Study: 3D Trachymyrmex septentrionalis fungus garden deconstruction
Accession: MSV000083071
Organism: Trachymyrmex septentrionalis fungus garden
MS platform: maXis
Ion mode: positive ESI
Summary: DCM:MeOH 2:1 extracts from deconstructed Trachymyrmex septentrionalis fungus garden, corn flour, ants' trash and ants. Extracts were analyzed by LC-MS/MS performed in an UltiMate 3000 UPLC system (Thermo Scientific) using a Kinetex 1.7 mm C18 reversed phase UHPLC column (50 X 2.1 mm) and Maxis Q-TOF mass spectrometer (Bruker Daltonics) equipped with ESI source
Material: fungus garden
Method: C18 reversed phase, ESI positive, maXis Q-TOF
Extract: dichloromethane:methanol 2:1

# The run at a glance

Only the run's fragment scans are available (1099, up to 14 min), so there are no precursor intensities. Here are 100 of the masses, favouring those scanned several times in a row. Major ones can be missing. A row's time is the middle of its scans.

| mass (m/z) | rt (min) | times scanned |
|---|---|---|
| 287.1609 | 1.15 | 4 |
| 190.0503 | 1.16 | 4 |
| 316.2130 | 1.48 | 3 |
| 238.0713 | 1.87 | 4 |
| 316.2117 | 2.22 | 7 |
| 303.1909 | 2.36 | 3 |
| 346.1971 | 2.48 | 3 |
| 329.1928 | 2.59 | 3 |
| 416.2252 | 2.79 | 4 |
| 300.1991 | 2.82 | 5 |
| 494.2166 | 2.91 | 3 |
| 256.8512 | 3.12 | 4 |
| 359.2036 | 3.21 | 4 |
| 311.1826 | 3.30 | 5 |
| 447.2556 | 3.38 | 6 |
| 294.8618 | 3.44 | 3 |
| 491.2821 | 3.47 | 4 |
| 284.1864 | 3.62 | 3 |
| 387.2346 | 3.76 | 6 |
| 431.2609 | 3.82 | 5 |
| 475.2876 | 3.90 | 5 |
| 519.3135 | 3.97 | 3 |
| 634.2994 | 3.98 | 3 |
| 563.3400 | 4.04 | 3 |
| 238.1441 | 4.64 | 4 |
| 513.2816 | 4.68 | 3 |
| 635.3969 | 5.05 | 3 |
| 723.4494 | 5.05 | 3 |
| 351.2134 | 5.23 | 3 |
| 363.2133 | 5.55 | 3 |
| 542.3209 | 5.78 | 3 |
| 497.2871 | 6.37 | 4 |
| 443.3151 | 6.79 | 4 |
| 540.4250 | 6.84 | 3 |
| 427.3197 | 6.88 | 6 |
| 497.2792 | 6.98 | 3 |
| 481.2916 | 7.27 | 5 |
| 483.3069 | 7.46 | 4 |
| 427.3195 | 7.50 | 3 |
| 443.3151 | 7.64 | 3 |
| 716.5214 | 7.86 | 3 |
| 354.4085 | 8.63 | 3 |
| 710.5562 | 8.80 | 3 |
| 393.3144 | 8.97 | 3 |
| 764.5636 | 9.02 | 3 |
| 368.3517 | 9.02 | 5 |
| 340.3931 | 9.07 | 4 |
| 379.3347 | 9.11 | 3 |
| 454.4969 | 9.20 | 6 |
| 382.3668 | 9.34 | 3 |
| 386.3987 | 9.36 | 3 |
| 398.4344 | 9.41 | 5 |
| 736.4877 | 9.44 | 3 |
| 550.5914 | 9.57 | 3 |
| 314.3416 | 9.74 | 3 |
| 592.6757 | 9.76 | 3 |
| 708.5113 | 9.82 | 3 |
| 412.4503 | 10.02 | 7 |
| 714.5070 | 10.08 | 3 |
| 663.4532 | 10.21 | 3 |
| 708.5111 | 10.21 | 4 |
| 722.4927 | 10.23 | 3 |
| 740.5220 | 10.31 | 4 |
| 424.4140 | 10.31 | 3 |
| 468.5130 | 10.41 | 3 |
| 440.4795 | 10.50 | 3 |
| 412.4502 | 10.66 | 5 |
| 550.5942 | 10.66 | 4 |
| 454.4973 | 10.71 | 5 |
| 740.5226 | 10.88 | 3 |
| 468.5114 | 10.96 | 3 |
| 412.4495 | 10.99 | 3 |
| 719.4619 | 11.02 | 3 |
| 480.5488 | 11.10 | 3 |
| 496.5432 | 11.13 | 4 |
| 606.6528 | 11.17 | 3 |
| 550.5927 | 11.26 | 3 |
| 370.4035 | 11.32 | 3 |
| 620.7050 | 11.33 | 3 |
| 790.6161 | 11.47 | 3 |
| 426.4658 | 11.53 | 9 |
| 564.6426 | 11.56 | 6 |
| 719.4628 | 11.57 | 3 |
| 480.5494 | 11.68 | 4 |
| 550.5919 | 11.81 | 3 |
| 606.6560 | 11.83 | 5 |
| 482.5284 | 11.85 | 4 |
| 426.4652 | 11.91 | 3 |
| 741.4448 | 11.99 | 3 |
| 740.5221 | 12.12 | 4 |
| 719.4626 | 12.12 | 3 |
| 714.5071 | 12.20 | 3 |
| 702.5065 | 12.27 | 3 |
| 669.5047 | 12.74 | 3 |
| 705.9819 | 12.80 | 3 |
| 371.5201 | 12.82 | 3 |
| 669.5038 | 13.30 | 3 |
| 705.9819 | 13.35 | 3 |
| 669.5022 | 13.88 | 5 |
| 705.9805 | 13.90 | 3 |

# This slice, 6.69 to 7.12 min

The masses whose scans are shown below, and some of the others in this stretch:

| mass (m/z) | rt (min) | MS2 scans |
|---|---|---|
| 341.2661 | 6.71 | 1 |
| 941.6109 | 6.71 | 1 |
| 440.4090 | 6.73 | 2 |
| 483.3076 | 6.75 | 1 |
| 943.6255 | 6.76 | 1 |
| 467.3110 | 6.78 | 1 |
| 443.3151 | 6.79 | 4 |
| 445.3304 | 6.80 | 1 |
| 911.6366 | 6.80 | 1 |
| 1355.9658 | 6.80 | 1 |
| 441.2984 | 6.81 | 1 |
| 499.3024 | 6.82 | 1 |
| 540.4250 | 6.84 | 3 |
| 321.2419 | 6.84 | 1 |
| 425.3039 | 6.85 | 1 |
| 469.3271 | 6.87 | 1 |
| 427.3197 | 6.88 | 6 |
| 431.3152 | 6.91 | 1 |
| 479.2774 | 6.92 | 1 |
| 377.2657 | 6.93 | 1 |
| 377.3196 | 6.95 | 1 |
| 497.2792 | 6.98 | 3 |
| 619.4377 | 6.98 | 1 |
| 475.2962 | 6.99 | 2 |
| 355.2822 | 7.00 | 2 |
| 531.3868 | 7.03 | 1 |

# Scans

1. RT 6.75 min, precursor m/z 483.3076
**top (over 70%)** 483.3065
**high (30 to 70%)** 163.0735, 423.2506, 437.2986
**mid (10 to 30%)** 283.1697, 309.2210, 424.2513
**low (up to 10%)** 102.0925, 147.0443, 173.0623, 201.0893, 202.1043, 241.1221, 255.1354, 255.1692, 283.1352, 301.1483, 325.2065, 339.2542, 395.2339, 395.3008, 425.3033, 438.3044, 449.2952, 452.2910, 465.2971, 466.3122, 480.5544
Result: Losses from the precursor: H2O to 465.2971. By mass alone: 102.0925 C5H12NO+. Formula: undetermined. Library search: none.

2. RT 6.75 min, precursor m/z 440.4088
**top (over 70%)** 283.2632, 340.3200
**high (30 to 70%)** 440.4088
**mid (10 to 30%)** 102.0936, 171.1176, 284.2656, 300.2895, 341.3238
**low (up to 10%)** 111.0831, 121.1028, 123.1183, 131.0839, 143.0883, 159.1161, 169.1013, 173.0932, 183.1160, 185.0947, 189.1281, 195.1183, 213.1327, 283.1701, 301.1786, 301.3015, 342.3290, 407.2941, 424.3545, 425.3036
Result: Likely formula C27H53NO3 ([M+H]+, ion C27H54NO3+). Confidence 0.90. Class: Fatty Acyls.
Annotated peaks: 123.1183 C9H15+; 171.1176 C13H15+; 189.1281 C13H17O+; 283.2632 C18H35O2+ loss of C9H19NO; 300.2895 C18H38NO2+ loss of C9H16O; 340.3200 C21H42NO2+ loss of C6H12O; 440.4088 precursor
Candidates for C27H53NO3 [M+H]+, with the chance of each: CCCCCCCCCCCCCCCC(=O)OCCN1C(C)(C)CC(O)CC1(C)C (in silico) 21%; something else 79%

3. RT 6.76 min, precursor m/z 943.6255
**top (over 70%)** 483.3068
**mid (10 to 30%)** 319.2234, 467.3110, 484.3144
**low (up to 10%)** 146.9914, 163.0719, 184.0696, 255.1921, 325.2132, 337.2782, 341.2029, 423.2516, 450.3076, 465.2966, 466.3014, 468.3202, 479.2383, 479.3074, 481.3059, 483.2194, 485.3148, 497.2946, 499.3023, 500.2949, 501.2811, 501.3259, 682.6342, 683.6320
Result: Best ion formula, uncertain: C56H88NaO10+. A better scan would help confirm this. Confidence 0.82.
Annotated peaks: 319.2234 C18H32NaO3+; 465.2966 C28H42NaO4+; 497.2946 C30H41O6+

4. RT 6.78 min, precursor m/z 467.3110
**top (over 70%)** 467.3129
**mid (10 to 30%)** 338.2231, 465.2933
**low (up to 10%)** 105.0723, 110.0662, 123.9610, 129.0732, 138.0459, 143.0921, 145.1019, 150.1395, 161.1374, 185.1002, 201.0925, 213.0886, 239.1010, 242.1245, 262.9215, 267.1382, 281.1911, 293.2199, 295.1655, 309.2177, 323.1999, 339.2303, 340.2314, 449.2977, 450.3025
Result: Best ion formula, uncertain: C28H44NaO4+. This ion alone may not settle the call. Confidence 0.88.
Annotated peaks: 145.1019 C11H13+; 201.0925 C13H13O2+; 213.0886 C12H14NaO2+; 267.1382 C16H20NaO2+; 281.1911 C20H25O+; 323.1999 C20H28NaO2+ loss of C8H16O2; 338.2231 C21H31NaO2+•; 339.2303 C21H32NaO2+ loss of C7H12O2; 467.3129 precursor

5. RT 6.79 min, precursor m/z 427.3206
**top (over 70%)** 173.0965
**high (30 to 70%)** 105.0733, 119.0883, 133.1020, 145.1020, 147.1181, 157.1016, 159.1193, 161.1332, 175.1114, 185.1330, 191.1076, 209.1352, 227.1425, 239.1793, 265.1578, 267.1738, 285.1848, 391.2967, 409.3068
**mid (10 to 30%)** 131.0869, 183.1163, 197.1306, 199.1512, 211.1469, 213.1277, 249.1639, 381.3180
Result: The ion is C28H43O3+. Confidence 0.94. Class: Steroids and steroid derivatives. A better scan would help confirm this.
Annotated peaks: 131.0869 C10H11+; 133.1020 C10H13+; 145.1020 C11H13+; 147.1181 C11H15+; 157.1016 C12H13+; 161.1332 C12H17+; 173.0965 C12H13O+; 175.1114 C12H15O+; 183.1163 C14H15+; 185.1330 C14H17+; 191.1076 C12H15O2+; 213.1277 C15H17O+; 227.1425 C16H19O+; 239.1793 C18H23+ loss of C10H20O3; 267.1738 C19H23O+ loss of C9H20O2; 285.1848 C19H25O2+ loss of C9H18O; 381.3180 C27H41O+ loss of CH2O2

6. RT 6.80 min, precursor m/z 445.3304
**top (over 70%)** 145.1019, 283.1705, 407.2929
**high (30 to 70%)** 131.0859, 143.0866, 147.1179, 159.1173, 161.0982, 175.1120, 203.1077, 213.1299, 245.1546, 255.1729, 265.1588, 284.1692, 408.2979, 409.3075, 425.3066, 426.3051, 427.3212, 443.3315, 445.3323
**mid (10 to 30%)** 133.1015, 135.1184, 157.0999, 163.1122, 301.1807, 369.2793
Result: The ion is C28H45O4+. A better scan would help confirm this.

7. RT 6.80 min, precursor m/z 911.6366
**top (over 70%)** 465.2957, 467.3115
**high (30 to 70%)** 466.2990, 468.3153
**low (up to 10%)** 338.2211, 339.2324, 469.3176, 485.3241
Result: Best ion formula, uncertain: C56H88NaO8+.

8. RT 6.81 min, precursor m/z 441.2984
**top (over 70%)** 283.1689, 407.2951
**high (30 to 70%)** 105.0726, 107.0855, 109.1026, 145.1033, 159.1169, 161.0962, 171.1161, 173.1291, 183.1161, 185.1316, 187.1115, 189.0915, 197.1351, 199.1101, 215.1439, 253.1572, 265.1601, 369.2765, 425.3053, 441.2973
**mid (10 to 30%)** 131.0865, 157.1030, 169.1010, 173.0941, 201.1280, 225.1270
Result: Best ion formula, uncertain: C28H41O4+.

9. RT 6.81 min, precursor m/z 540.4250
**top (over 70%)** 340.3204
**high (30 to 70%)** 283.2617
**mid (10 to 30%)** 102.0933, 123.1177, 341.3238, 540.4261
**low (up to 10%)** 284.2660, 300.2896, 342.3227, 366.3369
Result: Likely formula C31H57NO6 ([M+H]+, ion C31H58NO6+). Confidence 0.81. Class: Fatty Acyls.
Annotated peaks: 123.1177 C9H15+; 340.3204 C21H42NO2+; 366.3369 C23H44NO2+ loss of C8H14O4; 540.4261 precursor
Candidates for C31H57NO6 [M+H]+, with the chance of each: CCCCCCCCCCCCCCCC(=O)OCCN1C(C)(C)CC(OC(=O)CCC(=O)O)CC1(C)C (in silico) 23%; something else 77%

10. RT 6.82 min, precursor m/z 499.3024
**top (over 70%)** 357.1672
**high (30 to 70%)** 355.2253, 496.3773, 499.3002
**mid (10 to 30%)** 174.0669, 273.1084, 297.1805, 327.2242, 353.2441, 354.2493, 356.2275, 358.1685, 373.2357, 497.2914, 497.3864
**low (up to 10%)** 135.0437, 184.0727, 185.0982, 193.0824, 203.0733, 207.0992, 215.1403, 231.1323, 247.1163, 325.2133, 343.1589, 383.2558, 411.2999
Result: Losses from the precursor: C6H10O4 to 353.2441. Formula: undetermined. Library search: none.

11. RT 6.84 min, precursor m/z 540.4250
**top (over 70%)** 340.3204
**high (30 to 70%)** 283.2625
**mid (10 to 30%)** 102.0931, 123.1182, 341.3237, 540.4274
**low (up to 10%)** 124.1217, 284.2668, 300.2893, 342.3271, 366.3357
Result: Likely formula C31H57NO6 ([M+H]+, ion C31H58NO6+). Confidence 0.81. Class: Fatty Acyls.
Annotated peaks: 123.1182 C9H15+; 283.2625 C18H35O2+; 340.3204 C21H42NO2+; 366.3357 C23H44NO2+ loss of C8H14O4; 540.4274 precursor
Candidates for C31H57NO6 [M+H]+, with the chance of each: CCCCCCCCCCCCCCCC(=O)OCCN1C(C)(C)CC(OC(=O)CCC(=O)O)CC1(C)C (in silico) 23%; something else 77%

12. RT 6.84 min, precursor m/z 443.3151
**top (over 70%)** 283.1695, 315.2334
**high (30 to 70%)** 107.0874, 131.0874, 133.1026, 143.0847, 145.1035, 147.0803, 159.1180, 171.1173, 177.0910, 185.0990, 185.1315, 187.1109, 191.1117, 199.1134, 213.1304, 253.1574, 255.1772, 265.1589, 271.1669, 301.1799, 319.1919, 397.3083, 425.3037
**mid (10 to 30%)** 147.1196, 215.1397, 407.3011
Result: Best ion formula, uncertain: C28H43O4+. A better scan would help confirm this.

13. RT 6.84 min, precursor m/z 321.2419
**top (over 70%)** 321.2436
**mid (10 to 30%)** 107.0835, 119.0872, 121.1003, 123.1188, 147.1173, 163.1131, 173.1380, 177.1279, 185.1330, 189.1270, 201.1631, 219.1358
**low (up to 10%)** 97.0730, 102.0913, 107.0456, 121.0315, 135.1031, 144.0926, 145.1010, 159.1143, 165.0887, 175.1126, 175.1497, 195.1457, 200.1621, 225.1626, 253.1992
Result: The ion is C20H33O3+.

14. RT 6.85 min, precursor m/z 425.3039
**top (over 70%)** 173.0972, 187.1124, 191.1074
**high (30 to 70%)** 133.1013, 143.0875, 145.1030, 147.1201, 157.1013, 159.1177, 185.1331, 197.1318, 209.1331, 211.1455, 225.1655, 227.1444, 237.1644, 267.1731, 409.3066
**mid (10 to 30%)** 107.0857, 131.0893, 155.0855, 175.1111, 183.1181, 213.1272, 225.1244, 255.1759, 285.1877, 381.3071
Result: Best ion formula, uncertain: C28H41O3+. Confidence 0.82.
Annotated peaks: 107.0857 C8H11+; 133.1013 C10H13+; 155.0855 C12H11+; 157.1013 C12H13+; 159.1177 C12H15+; 173.0972 C12H13O+; 183.1181 C14H15+; 185.1331 C14H17+; 187.1124 C13H15O+; 191.1074 C12H15O2+; 209.1331 C16H17+; 213.1272 C15H17O+; 225.1655 C17H21+; 227.1444 C16H19O+ loss of C12H22O2; 237.1644 C18H21+ loss of C10H20O3; 255.1759 C18H23O+ loss of C10H18O2; 285.1877 C19H25O2+ loss of C9H16O

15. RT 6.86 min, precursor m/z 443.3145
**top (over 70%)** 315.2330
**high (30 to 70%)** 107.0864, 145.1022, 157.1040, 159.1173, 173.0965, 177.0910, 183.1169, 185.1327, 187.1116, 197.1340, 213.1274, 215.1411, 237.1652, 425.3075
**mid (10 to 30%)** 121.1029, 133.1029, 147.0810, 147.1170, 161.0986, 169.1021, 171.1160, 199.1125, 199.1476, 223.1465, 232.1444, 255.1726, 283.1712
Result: The ion is C28H43O4+. Confidence 0.99.
Annotated peaks: 107.0864 C8H11+; 145.1022 C11H13+; 147.0810 C10H11O+; 147.1170 C11H15+; 159.1173 C12H15+; 169.1021 C13H13+; 173.0965 C12H13O+; 177.0910 C11H13O2+; 183.1169 C14H15+; 185.1327 C14H17+; 187.1116 C13H15O+; 197.1340 C15H17+; 199.1125 C14H15O+; 199.1476 C15H19+; 213.1274 C15H17O+; 237.1652 C18H21+; 283.1712 C19H23O2+ loss of C9H20O2; 315.2330 C21H31O2+ loss of C7H12O2; 425.3075 C28H41O3+ loss of H2O

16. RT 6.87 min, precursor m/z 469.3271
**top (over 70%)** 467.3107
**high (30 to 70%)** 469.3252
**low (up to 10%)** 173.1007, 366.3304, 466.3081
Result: Ranked ion formulas (unconfirmed): C25H45N2O6+, score 0.16. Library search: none.

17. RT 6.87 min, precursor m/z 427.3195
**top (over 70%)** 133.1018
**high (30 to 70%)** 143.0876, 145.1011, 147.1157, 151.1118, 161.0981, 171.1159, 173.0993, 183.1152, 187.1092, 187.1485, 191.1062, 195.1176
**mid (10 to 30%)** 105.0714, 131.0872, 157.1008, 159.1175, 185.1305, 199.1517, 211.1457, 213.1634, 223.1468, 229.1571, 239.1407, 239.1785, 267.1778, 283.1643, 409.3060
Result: The ion is C28H43O3+. A better scan would help confirm this.

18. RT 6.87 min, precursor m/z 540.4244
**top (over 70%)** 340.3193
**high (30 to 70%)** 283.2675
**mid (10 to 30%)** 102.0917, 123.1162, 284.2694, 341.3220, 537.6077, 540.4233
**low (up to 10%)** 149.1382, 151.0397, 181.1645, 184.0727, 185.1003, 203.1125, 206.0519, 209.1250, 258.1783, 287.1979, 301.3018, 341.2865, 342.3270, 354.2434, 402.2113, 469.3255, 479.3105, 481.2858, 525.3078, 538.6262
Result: Best ion formula, uncertain: C31H58NO6+. A better scan would help confirm this.

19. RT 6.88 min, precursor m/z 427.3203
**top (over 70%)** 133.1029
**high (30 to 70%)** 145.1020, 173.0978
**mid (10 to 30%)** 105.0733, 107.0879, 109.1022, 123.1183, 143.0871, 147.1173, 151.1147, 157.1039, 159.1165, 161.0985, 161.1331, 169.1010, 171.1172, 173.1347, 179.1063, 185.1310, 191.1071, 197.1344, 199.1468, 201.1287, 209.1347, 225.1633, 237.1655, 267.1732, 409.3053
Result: The ion is C28H43O3+. Confidence 0.96. Class: Steroids and steroid derivatives.
Annotated peaks: 109.1022 C8H13+; 123.1183 C9H15+; 143.0871 C11H11+; 145.1020 C11H13+; 147.1173 C11H15+; 159.1165 C12H15+; 161.1331 C12H17+; 169.1010 C13H13+; 171.1172 C13H15+; 173.0978 C12H13O+; 179.1063 C11H15O2+; 191.1071 C12H15O2+; 197.1344 C15H17+; 201.1287 C14H17O+; 209.1347 C16H17+; 225.1633 C17H21+; 237.1655 C18H21+ loss of C10H22O3
Candidates for C28H42O3 [M+H]+, with the chance of each: C=C(C=CC(C)C1CCC2C1(C)CCC1C23C=CC2(CC(O)CCC12C)OO3)C(C)C 11%; something else 89%

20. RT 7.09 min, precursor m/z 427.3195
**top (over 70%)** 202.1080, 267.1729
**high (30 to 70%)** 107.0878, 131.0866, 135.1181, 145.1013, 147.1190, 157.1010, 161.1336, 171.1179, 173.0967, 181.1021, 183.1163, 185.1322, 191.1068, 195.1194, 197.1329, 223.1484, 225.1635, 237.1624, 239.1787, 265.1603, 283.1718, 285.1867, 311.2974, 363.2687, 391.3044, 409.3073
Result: The ion is C28H43O3+. Confidence 0.99. Class: Steroids and steroid derivatives.
Annotated peaks: 131.0866 C10H11+; 135.1181 C10H15+; 145.1013 C11H13+; 157.1010 C12H13+; 161.1336 C12H17+; 171.1179 C13H15+; 173.0967 C12H13O+; 181.1021 C14H13+; 183.1163 C14H15+; 185.1322 C14H17+; 191.1068 C12H15O2+; 197.1329 C15H17+; 223.1484 C17H19+; 225.1635 C17H21+; 239.1787 C18H23+ loss of C10H20O3; 283.1718 C19H23O2+ loss of C9H20O; 285.1867 C19H25O2+ loss of C9H18O; 311.2974 C20H39O2+ loss of C8H4O; 363.2687 C26H35O+

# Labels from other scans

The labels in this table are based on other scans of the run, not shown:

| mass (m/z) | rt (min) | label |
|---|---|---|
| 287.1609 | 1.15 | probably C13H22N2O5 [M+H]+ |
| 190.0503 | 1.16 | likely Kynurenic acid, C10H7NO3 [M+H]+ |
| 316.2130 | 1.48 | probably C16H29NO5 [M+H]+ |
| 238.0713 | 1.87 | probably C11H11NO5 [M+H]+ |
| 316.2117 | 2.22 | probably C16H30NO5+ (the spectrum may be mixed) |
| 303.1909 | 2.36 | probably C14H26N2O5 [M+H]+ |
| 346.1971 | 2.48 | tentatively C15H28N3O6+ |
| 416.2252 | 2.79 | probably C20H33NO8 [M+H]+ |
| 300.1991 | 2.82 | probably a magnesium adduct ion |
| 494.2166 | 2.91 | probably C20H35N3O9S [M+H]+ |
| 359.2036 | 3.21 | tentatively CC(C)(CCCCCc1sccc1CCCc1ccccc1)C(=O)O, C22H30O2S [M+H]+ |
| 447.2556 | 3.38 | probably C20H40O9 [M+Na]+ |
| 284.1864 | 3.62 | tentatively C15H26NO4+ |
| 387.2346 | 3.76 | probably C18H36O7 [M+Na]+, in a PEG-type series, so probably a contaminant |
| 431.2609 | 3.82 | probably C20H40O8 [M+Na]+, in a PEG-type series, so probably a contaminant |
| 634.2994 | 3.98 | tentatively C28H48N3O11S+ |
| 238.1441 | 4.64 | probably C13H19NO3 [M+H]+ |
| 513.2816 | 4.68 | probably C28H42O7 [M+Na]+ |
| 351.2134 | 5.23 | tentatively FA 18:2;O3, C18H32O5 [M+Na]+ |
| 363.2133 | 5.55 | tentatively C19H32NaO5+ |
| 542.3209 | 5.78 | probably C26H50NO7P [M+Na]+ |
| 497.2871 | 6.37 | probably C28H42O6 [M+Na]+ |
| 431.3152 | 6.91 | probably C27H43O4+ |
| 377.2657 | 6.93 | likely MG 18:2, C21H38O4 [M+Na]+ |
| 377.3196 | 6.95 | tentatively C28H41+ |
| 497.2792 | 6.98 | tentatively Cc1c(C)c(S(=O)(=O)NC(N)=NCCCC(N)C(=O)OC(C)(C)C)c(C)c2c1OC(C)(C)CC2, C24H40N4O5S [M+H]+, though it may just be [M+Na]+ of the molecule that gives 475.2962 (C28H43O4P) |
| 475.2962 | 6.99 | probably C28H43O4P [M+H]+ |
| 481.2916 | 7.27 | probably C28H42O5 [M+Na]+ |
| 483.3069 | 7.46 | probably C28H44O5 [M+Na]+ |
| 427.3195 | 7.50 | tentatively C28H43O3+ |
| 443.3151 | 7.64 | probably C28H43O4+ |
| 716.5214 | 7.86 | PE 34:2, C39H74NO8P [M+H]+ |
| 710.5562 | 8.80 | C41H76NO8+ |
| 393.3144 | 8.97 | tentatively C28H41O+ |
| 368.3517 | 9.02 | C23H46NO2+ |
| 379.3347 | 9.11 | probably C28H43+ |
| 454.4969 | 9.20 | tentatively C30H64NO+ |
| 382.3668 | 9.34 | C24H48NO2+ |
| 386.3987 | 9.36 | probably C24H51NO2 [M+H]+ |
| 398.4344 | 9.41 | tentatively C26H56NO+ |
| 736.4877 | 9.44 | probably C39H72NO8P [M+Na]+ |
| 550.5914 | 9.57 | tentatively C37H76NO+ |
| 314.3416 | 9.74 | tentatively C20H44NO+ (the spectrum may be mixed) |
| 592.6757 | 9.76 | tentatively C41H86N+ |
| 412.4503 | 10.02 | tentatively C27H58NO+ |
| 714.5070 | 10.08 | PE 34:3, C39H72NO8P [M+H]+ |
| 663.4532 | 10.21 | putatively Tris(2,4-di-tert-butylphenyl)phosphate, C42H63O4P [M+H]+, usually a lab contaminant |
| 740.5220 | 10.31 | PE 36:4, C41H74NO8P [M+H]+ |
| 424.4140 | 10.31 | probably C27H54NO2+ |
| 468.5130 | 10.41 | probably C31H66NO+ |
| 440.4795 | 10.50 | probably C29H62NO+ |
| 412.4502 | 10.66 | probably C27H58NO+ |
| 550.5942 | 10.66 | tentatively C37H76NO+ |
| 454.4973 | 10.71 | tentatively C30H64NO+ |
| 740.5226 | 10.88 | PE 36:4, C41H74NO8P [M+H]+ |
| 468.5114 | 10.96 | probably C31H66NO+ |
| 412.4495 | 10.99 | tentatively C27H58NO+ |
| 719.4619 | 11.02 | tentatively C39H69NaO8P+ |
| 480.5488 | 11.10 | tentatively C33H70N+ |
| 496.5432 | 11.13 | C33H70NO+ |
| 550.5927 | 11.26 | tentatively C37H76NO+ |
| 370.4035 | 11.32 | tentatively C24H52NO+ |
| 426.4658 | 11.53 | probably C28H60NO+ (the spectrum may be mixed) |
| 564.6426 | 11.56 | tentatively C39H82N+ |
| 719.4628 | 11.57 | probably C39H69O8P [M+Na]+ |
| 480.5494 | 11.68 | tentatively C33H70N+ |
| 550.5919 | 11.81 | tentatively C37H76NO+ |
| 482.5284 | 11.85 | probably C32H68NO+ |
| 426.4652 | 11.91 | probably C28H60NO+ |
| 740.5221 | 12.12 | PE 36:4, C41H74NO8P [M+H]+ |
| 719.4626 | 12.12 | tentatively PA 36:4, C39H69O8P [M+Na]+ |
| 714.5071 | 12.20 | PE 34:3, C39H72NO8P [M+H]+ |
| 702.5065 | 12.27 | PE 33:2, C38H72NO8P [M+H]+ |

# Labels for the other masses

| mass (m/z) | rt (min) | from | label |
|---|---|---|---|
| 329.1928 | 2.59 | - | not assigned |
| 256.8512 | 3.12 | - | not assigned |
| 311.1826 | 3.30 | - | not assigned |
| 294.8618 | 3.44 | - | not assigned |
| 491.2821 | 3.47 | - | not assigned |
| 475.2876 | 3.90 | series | likely an ethoxylated polymer, one of a series with steps of C2H4O |
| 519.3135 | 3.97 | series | likely an ethoxylated polymer, one of a series with steps of C2H4O |
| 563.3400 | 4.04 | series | likely an ethoxylated polymer, one of a series with steps of C2H4O |
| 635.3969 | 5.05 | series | likely an ethoxylated polymer, one of a series with steps of C2H4O |
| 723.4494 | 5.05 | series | likely an ethoxylated polymer, one of a series with steps of C2H4O |
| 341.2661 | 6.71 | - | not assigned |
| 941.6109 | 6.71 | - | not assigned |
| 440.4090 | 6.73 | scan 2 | probably C27H53NO3 [M+H]+ |
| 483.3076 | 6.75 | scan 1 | not assigned |
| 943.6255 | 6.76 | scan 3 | tentatively C56H88NaO10+ |
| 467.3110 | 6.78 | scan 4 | tentatively C28H44NaO4+ |
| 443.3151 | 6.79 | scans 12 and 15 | tentatively C28H43O4+ |
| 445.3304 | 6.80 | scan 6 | probably C28H45O4+ |
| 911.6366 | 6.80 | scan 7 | tentatively C56H88NaO8+ |
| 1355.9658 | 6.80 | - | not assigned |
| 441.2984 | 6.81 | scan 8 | tentatively C28H41O4+ |
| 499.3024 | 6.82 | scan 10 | not assigned |
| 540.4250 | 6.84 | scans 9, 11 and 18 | probably C31H57NO6 [M+H]+ |
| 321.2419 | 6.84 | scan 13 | probably C20H33O3+ |
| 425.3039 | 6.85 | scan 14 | tentatively C28H41O3+ |
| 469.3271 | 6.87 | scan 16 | not assigned |
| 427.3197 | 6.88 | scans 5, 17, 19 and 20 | probably C28H43O3+ |
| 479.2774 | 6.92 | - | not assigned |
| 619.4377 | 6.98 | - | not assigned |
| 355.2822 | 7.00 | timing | probably [M+H]+ of the molecule that gives 377.2657 (likely MG 18:2) |
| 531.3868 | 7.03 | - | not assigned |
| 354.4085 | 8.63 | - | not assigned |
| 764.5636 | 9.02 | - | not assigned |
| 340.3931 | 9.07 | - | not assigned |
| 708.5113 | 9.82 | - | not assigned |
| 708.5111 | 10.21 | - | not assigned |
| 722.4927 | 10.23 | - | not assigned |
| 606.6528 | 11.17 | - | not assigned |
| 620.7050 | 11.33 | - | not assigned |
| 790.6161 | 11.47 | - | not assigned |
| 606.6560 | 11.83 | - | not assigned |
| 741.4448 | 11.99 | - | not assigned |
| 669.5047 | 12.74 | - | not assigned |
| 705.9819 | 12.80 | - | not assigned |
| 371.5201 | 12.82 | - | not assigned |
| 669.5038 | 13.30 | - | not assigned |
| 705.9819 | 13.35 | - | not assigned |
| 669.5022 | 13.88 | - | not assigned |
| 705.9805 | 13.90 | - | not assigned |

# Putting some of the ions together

- At 6.93 min, 2 masses probably come from one molecule, likely MG 18:2 (C21H38O4): 377.2657 [M+Na]+ and 355.2822 [M+H]+.